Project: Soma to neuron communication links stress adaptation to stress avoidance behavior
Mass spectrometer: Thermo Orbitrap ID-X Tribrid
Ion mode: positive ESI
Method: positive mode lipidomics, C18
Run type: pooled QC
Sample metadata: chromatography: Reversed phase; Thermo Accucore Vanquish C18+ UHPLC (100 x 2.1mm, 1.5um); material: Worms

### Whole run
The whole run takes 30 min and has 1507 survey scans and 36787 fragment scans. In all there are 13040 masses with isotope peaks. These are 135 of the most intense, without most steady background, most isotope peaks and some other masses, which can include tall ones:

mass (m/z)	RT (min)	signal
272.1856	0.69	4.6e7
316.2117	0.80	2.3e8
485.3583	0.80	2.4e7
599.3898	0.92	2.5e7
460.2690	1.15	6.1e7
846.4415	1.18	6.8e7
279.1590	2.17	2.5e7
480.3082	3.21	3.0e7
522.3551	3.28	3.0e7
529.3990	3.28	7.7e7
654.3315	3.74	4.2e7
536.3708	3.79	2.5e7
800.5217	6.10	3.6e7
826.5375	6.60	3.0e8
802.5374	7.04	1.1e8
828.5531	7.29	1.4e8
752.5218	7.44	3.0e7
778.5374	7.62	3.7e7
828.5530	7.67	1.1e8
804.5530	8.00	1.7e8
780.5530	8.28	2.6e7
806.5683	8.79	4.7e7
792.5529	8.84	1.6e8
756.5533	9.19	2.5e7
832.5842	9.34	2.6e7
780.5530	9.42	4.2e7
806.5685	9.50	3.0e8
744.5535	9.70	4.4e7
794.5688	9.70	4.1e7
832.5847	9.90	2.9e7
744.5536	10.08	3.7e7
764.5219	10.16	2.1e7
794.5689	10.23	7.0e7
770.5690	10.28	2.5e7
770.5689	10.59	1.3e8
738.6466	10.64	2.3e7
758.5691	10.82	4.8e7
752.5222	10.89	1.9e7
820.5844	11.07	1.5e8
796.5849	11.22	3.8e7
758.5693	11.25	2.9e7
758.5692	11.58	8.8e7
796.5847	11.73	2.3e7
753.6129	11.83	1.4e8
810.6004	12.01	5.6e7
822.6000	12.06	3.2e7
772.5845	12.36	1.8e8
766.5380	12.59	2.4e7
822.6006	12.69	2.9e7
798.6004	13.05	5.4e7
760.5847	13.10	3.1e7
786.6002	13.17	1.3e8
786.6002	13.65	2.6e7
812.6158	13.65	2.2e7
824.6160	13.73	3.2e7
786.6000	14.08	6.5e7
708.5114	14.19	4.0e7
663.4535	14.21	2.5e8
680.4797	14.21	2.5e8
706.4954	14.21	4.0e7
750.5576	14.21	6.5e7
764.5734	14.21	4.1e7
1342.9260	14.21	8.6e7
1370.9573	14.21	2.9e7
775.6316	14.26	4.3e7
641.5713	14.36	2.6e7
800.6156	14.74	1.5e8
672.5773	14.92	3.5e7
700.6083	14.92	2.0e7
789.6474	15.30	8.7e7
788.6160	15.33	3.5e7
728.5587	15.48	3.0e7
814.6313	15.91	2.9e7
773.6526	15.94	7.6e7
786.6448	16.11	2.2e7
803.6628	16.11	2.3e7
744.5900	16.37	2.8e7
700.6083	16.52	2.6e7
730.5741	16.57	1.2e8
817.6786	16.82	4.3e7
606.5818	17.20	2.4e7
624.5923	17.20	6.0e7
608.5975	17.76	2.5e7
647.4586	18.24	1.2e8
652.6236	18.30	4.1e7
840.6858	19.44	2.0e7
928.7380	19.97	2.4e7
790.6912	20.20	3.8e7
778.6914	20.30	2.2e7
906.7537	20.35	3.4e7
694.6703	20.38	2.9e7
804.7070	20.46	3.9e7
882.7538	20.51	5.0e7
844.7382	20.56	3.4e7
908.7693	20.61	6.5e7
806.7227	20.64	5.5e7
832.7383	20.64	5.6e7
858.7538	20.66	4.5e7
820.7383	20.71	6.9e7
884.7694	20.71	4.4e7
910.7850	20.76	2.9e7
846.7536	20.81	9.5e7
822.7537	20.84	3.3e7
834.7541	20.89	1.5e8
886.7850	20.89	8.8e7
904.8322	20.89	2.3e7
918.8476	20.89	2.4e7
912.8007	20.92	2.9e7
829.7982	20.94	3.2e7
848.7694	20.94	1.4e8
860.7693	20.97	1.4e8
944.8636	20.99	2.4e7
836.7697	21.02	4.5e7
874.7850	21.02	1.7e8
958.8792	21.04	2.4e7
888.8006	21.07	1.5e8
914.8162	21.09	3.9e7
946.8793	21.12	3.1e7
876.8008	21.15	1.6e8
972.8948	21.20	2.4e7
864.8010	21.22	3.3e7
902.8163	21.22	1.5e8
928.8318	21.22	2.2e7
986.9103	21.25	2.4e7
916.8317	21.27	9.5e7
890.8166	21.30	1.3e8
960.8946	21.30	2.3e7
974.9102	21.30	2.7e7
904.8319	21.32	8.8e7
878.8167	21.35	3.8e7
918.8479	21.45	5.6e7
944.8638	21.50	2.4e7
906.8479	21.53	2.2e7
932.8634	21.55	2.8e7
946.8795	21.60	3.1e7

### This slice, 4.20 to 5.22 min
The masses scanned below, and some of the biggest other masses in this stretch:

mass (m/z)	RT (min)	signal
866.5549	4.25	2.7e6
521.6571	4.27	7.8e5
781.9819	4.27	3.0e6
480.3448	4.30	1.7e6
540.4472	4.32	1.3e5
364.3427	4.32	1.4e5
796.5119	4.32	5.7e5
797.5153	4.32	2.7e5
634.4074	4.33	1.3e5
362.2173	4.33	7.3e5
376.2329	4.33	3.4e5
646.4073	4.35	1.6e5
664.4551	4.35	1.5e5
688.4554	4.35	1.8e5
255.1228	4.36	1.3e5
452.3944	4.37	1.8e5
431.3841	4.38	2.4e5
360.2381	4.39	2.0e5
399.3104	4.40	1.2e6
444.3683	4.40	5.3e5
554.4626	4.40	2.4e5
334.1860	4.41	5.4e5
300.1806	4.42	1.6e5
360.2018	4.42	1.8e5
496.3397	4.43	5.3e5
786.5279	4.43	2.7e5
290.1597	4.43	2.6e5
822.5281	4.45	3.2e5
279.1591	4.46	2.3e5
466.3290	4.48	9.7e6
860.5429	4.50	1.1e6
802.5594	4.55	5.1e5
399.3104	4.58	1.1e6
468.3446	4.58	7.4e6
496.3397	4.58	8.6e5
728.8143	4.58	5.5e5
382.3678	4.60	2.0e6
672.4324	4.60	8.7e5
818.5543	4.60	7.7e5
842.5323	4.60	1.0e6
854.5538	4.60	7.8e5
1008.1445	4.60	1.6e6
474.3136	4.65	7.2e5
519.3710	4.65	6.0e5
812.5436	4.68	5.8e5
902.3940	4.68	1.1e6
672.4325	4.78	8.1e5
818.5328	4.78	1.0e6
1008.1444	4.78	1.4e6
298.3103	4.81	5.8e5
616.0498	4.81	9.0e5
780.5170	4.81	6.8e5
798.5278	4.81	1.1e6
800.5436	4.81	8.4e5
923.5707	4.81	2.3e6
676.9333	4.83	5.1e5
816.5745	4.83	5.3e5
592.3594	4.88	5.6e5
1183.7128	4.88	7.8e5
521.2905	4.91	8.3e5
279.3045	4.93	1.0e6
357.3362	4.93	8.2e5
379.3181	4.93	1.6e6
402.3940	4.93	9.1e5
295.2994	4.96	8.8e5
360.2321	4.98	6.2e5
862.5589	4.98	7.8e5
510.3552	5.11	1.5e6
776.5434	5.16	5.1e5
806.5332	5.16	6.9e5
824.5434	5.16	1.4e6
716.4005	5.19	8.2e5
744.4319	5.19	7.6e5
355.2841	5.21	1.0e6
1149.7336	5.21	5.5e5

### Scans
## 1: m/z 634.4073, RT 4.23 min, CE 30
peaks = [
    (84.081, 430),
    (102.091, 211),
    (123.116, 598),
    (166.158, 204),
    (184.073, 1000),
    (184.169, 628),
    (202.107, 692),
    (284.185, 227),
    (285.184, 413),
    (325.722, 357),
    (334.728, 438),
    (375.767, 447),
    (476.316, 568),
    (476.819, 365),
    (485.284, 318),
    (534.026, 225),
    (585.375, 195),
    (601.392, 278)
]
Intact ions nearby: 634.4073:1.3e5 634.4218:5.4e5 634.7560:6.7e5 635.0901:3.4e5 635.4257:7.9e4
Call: Best ion formula, uncertain: C32H61NO9P+. A better scan would help confirm this. The spectrum may be mixed.
Assigned peaks: 84.081: C5H10N+; 102.091: C5H12NO+; 123.116: C9H15+; 166.158: C11H20N+; 184.073: C5H15NO4P+; 184.169: C11H22NO+; 202.107: C9H16NO4+; 284.185: C15H26NO4+; 285.184: C19H25O2+

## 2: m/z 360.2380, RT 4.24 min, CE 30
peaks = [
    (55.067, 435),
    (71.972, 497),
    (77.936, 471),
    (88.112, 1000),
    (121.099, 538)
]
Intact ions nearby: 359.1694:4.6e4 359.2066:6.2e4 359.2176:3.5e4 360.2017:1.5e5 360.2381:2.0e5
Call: Best ion formula, uncertain: C18H34NO6+. A better scan would help confirm this. Much of the strong signal is not assigned to this ion.

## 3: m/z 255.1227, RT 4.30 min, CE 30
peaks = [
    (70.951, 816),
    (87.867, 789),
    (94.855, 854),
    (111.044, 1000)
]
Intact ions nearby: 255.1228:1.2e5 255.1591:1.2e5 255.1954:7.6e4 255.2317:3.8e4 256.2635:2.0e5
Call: Best ion formula, uncertain: C13H19O5+. This ion alone may not settle the call. Much of the strong signal is not assigned to this ion. The spectrum may be mixed.

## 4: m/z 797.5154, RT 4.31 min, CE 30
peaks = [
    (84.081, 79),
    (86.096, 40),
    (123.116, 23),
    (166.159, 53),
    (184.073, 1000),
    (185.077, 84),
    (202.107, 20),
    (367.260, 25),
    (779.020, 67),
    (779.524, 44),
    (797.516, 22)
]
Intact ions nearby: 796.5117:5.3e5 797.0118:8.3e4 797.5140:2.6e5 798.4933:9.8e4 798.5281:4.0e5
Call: Composition C43H75NO10P+; not identified further. Class: Glycerophospholipids. The selected precursor is its M+1 isotope peak.

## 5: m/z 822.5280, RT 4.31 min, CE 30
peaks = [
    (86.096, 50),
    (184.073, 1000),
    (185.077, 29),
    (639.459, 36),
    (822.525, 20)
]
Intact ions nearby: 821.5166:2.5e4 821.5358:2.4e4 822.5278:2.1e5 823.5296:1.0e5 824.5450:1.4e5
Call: Best ion formula, uncertain: C45H77NO10P+.
Assigned peaks: 86.096: C5H12N+; 184.073: C5H15NO4P+; 822.525: C45H77NO10P+ precursor

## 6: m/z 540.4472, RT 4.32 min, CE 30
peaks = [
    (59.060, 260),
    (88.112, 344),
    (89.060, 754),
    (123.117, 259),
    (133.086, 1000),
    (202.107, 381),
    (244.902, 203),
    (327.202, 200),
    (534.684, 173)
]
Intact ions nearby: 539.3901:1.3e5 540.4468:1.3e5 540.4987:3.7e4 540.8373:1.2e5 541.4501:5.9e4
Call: Composition C28H62NO8+; not identified further. A better scan would help confirm this. The spectrum may be mixed.
Assigned peaks: 123.117: C9H15+; 202.107: C9H16NO4+

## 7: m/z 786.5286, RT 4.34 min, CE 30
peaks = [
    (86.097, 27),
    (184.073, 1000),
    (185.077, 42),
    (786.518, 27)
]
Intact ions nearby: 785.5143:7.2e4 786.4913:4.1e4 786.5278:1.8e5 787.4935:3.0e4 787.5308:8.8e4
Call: Best ion formula, uncertain: C42H77NO10P+.
Assigned peaks: 184.073: C5H15NO4P+; 786.518: C42H77NO10P+ precursor

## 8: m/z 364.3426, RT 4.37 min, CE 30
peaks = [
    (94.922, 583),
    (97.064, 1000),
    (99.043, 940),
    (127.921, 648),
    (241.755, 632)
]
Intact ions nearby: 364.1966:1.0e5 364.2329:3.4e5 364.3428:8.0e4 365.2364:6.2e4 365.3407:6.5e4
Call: [M+NH4]+ of C20H42O4; a weak lead is 2-[2-(2-tetradecoxyethoxy)ethoxy]ethanol, CCCCCCCCCCCCCCOCCOCCOCCO or something close to it. Class: Organooxygen compounds. A better scan would help confirm this. The spectrum may be mixed.
Assigned peaks: 97.064: C6H9O+; 99.043: C5H7O2+

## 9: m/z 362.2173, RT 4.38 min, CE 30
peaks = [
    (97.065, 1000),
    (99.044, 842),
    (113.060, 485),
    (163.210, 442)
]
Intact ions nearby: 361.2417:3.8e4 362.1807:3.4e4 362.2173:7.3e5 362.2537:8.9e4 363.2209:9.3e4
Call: Ion C17H32NO7+, likely [M+NH4]+ of C17H28O7; structure open.
Assigned peaks: 97.065: C6H9O+; 99.044: C5H7O2+; 113.060: C6H9O2+
Structure candidates for C17H28O7 [M+NH4]+, most likely first: [6-oxo-6-(2-prop-2-enoyloxyethoxy)hexyl] 6-hydroxyhexanoate, C=CC(=O)OCCOC(=O)CCCCCOC(=O)CCCCCO: 29%; other: 71%

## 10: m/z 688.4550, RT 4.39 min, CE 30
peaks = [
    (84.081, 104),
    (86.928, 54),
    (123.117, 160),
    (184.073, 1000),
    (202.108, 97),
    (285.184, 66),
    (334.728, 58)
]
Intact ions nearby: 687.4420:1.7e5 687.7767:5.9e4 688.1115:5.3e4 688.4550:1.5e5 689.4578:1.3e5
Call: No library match. Formula: undetermined. By mass alone: 123.117 C9H15+, 84.081 C5H10N+. The spectrum may be mixed.

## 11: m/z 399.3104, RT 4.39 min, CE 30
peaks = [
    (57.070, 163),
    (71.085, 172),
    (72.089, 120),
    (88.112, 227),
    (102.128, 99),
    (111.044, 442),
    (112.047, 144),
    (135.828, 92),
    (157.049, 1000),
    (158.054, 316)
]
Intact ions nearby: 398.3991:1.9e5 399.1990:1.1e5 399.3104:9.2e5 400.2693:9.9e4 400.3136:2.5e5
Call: Ion C23H43O5+, likely [M+H]+ of C23H42O5; structure open.
Assigned peaks: 57.070: C4H9+; 71.085: C5H11+; 111.044: C6H7O2+; 157.049: C7H9O4+

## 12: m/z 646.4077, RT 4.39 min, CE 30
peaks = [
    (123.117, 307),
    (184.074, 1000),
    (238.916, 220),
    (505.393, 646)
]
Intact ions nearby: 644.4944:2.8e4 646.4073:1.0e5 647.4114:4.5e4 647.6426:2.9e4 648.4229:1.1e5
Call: Best ion formula, uncertain: C33H61NO9P+.
Assigned peaks: 123.117: C9H15+; 184.074: C5H15NO4P+

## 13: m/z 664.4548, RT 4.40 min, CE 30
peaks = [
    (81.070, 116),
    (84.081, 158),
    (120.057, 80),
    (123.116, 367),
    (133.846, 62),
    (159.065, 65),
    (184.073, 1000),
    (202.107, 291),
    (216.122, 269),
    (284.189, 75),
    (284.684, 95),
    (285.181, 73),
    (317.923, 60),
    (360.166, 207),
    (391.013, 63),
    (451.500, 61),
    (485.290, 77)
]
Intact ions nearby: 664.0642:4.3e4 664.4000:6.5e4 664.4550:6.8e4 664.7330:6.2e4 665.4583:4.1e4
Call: Likely the lipid PS O-28:1 (C34H66NO9P, [M+H]+). The spectrum may be mixed.
Assigned peaks: 81.070: C6H9+; 84.081: C5H10N+; 123.116: C9H15+; 159.065: C7H11O4+; 184.073: C5H15NO4P+; 202.107: C9H16NO4+; 216.122: C10H18NO4+

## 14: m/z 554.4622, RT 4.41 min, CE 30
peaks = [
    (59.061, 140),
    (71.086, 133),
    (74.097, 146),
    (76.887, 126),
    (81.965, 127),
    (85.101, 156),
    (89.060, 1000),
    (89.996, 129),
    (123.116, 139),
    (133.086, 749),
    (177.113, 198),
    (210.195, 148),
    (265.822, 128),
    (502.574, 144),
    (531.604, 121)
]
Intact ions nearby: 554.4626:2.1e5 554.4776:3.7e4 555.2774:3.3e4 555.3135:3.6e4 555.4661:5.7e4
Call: [M+NH4]+ of C29H60O8; a weak lead is CCCCCCCCCCCCCCCOCCOCCOCCOCCOCCOCCOCCO or something close to it.
Assigned peaks: 71.086: C5H11+; 85.101: C6H13+; 123.116: C9H15+

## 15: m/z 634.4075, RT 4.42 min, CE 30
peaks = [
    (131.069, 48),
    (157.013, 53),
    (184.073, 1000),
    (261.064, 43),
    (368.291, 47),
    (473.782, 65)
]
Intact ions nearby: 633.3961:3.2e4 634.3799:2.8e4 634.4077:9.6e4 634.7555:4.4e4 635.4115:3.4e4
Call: Likely the lipid PS 26:0 (C32H62NO10P, [M+H-H2O]+). The spectrum may be mixed.
Assigned peaks: 131.069: C6H11O3+; 157.013: C6H5O5+; 184.073: C5H15NO4P+; 368.291: C18H43NO4P+

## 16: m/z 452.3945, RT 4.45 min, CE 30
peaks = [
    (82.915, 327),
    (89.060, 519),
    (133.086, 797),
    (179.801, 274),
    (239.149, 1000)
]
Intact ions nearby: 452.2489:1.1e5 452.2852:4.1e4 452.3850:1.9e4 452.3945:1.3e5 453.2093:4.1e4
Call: Ion C24H54NO6+, likely [M+NH4]+ of C24H50O6; structure open. The spectrum may be mixed.
Assigned peaks: 239.149: C10H23O6+
Structure candidates for C24H50O6 [M+NH4]+, most likely first: CCCCCCCCCCCCCCOCCOCCOCCOCCOCCO: 26%; other: 74%

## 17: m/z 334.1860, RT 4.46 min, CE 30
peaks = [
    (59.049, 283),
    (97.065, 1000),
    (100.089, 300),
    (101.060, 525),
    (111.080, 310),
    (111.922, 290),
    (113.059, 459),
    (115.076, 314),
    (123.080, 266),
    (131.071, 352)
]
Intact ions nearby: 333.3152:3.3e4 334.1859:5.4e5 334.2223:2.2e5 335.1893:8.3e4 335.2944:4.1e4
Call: Ion C15H28NO7+, likely [M+NH4]+ of C15H24O7; structure open.
Assigned peaks: 59.049: C3H7O+; 97.065: C6H9O+; 101.060: C5H9O2+; 111.080: C7H11O+; 113.059: C6H9O2+; 115.076: C6H11O2+; 123.080: C8H11O+; 131.071: C6H11O3+

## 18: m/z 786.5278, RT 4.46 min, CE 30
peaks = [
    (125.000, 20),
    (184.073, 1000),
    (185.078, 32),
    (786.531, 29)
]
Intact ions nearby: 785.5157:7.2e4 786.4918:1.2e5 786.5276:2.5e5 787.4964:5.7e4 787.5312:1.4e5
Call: Best ion formula, uncertain: C42H77NO10P+.
Assigned peaks: 184.073: C5H15NO4P+; 786.531: C42H77NO10P+ precursor

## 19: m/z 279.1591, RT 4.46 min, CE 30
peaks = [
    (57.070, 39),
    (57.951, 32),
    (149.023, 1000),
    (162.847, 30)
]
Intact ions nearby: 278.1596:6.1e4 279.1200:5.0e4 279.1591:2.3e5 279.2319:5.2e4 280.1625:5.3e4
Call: Ion C16H23O4+, likely [M+H]+ of C16H22O4; structure open.
Assigned peaks: 149.023: C8H5O3+ loss of C8H18O

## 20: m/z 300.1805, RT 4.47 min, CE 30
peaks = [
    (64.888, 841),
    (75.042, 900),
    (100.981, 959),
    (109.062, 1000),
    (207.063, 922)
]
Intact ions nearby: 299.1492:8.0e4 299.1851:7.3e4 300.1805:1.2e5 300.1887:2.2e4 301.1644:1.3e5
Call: Best ion formula, uncertain: C15H26NO5+. A better scan would help confirm this. Much of the strong signal is not assigned to this ion.

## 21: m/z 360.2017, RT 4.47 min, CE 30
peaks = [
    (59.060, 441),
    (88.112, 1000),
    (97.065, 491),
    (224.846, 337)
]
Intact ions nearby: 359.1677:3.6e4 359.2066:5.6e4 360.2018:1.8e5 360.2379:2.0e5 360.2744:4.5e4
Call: Best ion formula, uncertain: C17H30NO7+. This ion alone may not settle the call. The spectrum may be mixed.
Assigned peaks: 88.112: C5H14N+; 97.065: C6H9O+

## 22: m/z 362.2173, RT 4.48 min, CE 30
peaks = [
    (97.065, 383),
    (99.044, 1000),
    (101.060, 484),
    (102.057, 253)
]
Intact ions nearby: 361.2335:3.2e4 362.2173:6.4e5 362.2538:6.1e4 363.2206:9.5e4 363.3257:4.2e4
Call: Best ion formula, uncertain: C17H32NO7+.
Assigned peaks: 97.065: C6H9O+; 99.044: C5H7O2+; 101.060: C5H9O2+
Structure candidates for C17H28O7 [M+NH4]+, most likely first: [6-oxo-6-(2-prop-2-enoyloxyethoxy)hexyl] 6-hydroxyhexanoate, C=CC(=O)OCCOC(=O)CCCCCOC(=O)CCCCCO: 29%; other: 71%

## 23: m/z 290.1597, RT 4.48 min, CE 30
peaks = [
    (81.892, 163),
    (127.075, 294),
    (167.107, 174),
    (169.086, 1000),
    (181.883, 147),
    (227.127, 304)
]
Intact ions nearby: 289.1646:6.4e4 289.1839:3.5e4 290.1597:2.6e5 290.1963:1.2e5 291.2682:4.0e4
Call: Ion C13H24NO6+, likely [M+NH4]+ of C13H20O6; structure open.
Assigned peaks: 127.075: C7H11O2+ loss of C6H13NO4; 167.107: C10H15O2+ loss of C3H9NO4; 169.086: C9H13O3+ loss of C4H11NO3; 227.127: C12H19O4+ loss of CH5NO2

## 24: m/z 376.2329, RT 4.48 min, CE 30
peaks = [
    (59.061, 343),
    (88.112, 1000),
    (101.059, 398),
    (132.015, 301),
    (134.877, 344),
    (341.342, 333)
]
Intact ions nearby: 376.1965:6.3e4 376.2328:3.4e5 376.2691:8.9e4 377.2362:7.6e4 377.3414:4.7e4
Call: Best ion formula, uncertain: C18H34NO7+. A better scan would help confirm this.
Assigned peaks: 88.112: C5H14N+; 101.059: C5H9O2+

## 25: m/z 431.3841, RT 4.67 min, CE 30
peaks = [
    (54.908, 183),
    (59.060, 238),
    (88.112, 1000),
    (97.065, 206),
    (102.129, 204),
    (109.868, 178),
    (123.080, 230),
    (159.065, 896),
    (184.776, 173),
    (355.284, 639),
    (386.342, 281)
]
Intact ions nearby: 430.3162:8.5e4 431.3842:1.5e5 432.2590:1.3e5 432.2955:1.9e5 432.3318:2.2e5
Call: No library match. Formula candidates: C24H51N2O4+, score 0.67. Under C24H51N2O4+: assigned product ions: 159.065 C7H11O4+, 123.080 C8H11O+, 97.065 C6H9O+, 88.112 C5H14N+, 59.060 C2H7N2+. The spectrum may be mixed.

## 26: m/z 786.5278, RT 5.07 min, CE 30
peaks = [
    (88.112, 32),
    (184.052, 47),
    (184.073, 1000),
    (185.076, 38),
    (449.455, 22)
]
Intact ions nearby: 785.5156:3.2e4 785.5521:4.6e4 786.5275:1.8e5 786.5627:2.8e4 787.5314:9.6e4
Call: Best ion formula, uncertain: C42H77NO10P+.
Assigned peaks: 184.073: C5H15NO4P+

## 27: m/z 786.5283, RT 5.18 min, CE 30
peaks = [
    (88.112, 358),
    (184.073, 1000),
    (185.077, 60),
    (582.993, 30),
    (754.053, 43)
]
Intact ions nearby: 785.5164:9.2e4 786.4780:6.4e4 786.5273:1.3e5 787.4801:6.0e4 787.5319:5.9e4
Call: Best ion formula, uncertain: C42H77NO10P+.
Assigned peaks: 88.112: C5H14N+; 184.073: C5H15NO4P+

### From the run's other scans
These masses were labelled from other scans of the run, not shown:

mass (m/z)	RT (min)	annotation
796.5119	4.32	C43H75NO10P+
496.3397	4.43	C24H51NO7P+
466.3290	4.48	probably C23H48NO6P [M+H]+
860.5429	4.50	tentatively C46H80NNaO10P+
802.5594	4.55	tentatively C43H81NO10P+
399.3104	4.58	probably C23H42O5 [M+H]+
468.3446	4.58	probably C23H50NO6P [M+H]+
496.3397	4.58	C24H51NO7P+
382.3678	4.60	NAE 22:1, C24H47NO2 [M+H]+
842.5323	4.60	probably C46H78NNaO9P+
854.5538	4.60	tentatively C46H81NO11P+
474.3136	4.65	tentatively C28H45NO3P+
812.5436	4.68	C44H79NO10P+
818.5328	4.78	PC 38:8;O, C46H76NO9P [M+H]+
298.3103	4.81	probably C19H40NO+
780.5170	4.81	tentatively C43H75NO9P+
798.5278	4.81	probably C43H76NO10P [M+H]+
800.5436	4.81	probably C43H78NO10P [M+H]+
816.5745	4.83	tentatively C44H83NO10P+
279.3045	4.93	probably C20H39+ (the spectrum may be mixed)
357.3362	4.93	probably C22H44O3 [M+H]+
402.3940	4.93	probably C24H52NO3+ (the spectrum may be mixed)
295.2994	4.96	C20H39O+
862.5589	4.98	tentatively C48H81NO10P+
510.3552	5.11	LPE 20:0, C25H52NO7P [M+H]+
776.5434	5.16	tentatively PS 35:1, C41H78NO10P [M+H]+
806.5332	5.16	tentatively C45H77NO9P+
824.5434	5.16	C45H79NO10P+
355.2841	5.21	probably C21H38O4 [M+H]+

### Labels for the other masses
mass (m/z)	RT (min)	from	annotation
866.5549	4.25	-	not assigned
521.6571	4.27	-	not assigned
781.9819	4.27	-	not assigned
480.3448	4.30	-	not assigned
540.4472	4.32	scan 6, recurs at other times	probably C28H62NO8+ (the spectrum may be mixed) (perhaps background, or a peak's tail)
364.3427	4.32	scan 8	tentatively 2-[2-(2-tetradecoxyethoxy)ethoxy]ethanol or an isomer, C20H42O4 [M+NH4]+ (the spectrum may be mixed), usually a lab contaminant
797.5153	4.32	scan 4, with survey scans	probably an isotope peak of 796.5119
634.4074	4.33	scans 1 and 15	likely PS 26:0, C32H62NO10P [M+H-H2O]+ (the spectrum may be mixed)
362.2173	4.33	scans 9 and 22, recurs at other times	probably C17H28O7 [M+NH4]+ (perhaps background, or a peak's tail)
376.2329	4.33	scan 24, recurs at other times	tentatively C18H34NO7+ (perhaps background, or a peak's tail)
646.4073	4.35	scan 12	tentatively C33H61NO9P+
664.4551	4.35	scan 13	likely PS O-28:1, C34H66NO9P [M+H]+ (the spectrum may be mixed)
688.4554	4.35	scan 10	not assigned
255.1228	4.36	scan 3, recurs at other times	tentatively C13H19O5+ (the spectrum may be mixed) (perhaps background, or a peak's tail)
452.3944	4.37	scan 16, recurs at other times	probably C24H50O6 [M+NH4]+ (the spectrum may be mixed) (perhaps background, or a peak's tail)
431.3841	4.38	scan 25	not assigned
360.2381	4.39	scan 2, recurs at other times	tentatively C18H34NO6+ (the spectrum may be mixed) (perhaps background, or a peak's tail)
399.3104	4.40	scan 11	probably C23H42O5 [M+H]+
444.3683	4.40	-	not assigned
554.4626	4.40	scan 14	tentatively CCCCCCCCCCCCCCCOCCOCCOCCOCCOCCOCCOCCO or an isomer, C29H60O8 [M+NH4]+, usually a lab contaminant
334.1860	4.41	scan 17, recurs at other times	probably C15H24O7 [M+NH4]+ (perhaps background, or a peak's tail)
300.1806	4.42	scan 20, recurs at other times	tentatively C15H26NO5+ (the spectrum may be mixed) (perhaps background, or a peak's tail)
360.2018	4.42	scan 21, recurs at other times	tentatively C17H30NO7+ (the spectrum may be mixed) (perhaps background, or a peak's tail)
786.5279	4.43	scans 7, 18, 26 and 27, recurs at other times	tentatively C42H77NO10P+ (perhaps background, or a peak's tail)
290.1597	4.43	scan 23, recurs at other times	probably C13H20O6 [M+NH4]+ (perhaps background, or a peak's tail)
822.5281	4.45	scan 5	tentatively C45H77NO10P+
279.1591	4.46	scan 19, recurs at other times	probably C16H22O4 [M+H]+ (perhaps background, or a peak's tail)
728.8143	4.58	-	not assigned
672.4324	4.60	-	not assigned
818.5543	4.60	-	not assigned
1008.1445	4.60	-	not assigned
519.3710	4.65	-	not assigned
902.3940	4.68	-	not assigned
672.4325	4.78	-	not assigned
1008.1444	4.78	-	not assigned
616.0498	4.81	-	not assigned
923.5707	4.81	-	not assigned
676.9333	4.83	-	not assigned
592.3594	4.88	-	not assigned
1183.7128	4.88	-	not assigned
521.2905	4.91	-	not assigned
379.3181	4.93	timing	probably [M+Na]+ of the molecule that gives 357.3362 (C22H44O3)
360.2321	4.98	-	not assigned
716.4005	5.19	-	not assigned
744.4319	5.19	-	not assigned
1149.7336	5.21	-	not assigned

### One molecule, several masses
- At 4.93 min, 2 masses probably come from one molecule, C22H44O3: 357.3362 [M+H]+ and 379.3181 [M+Na]+.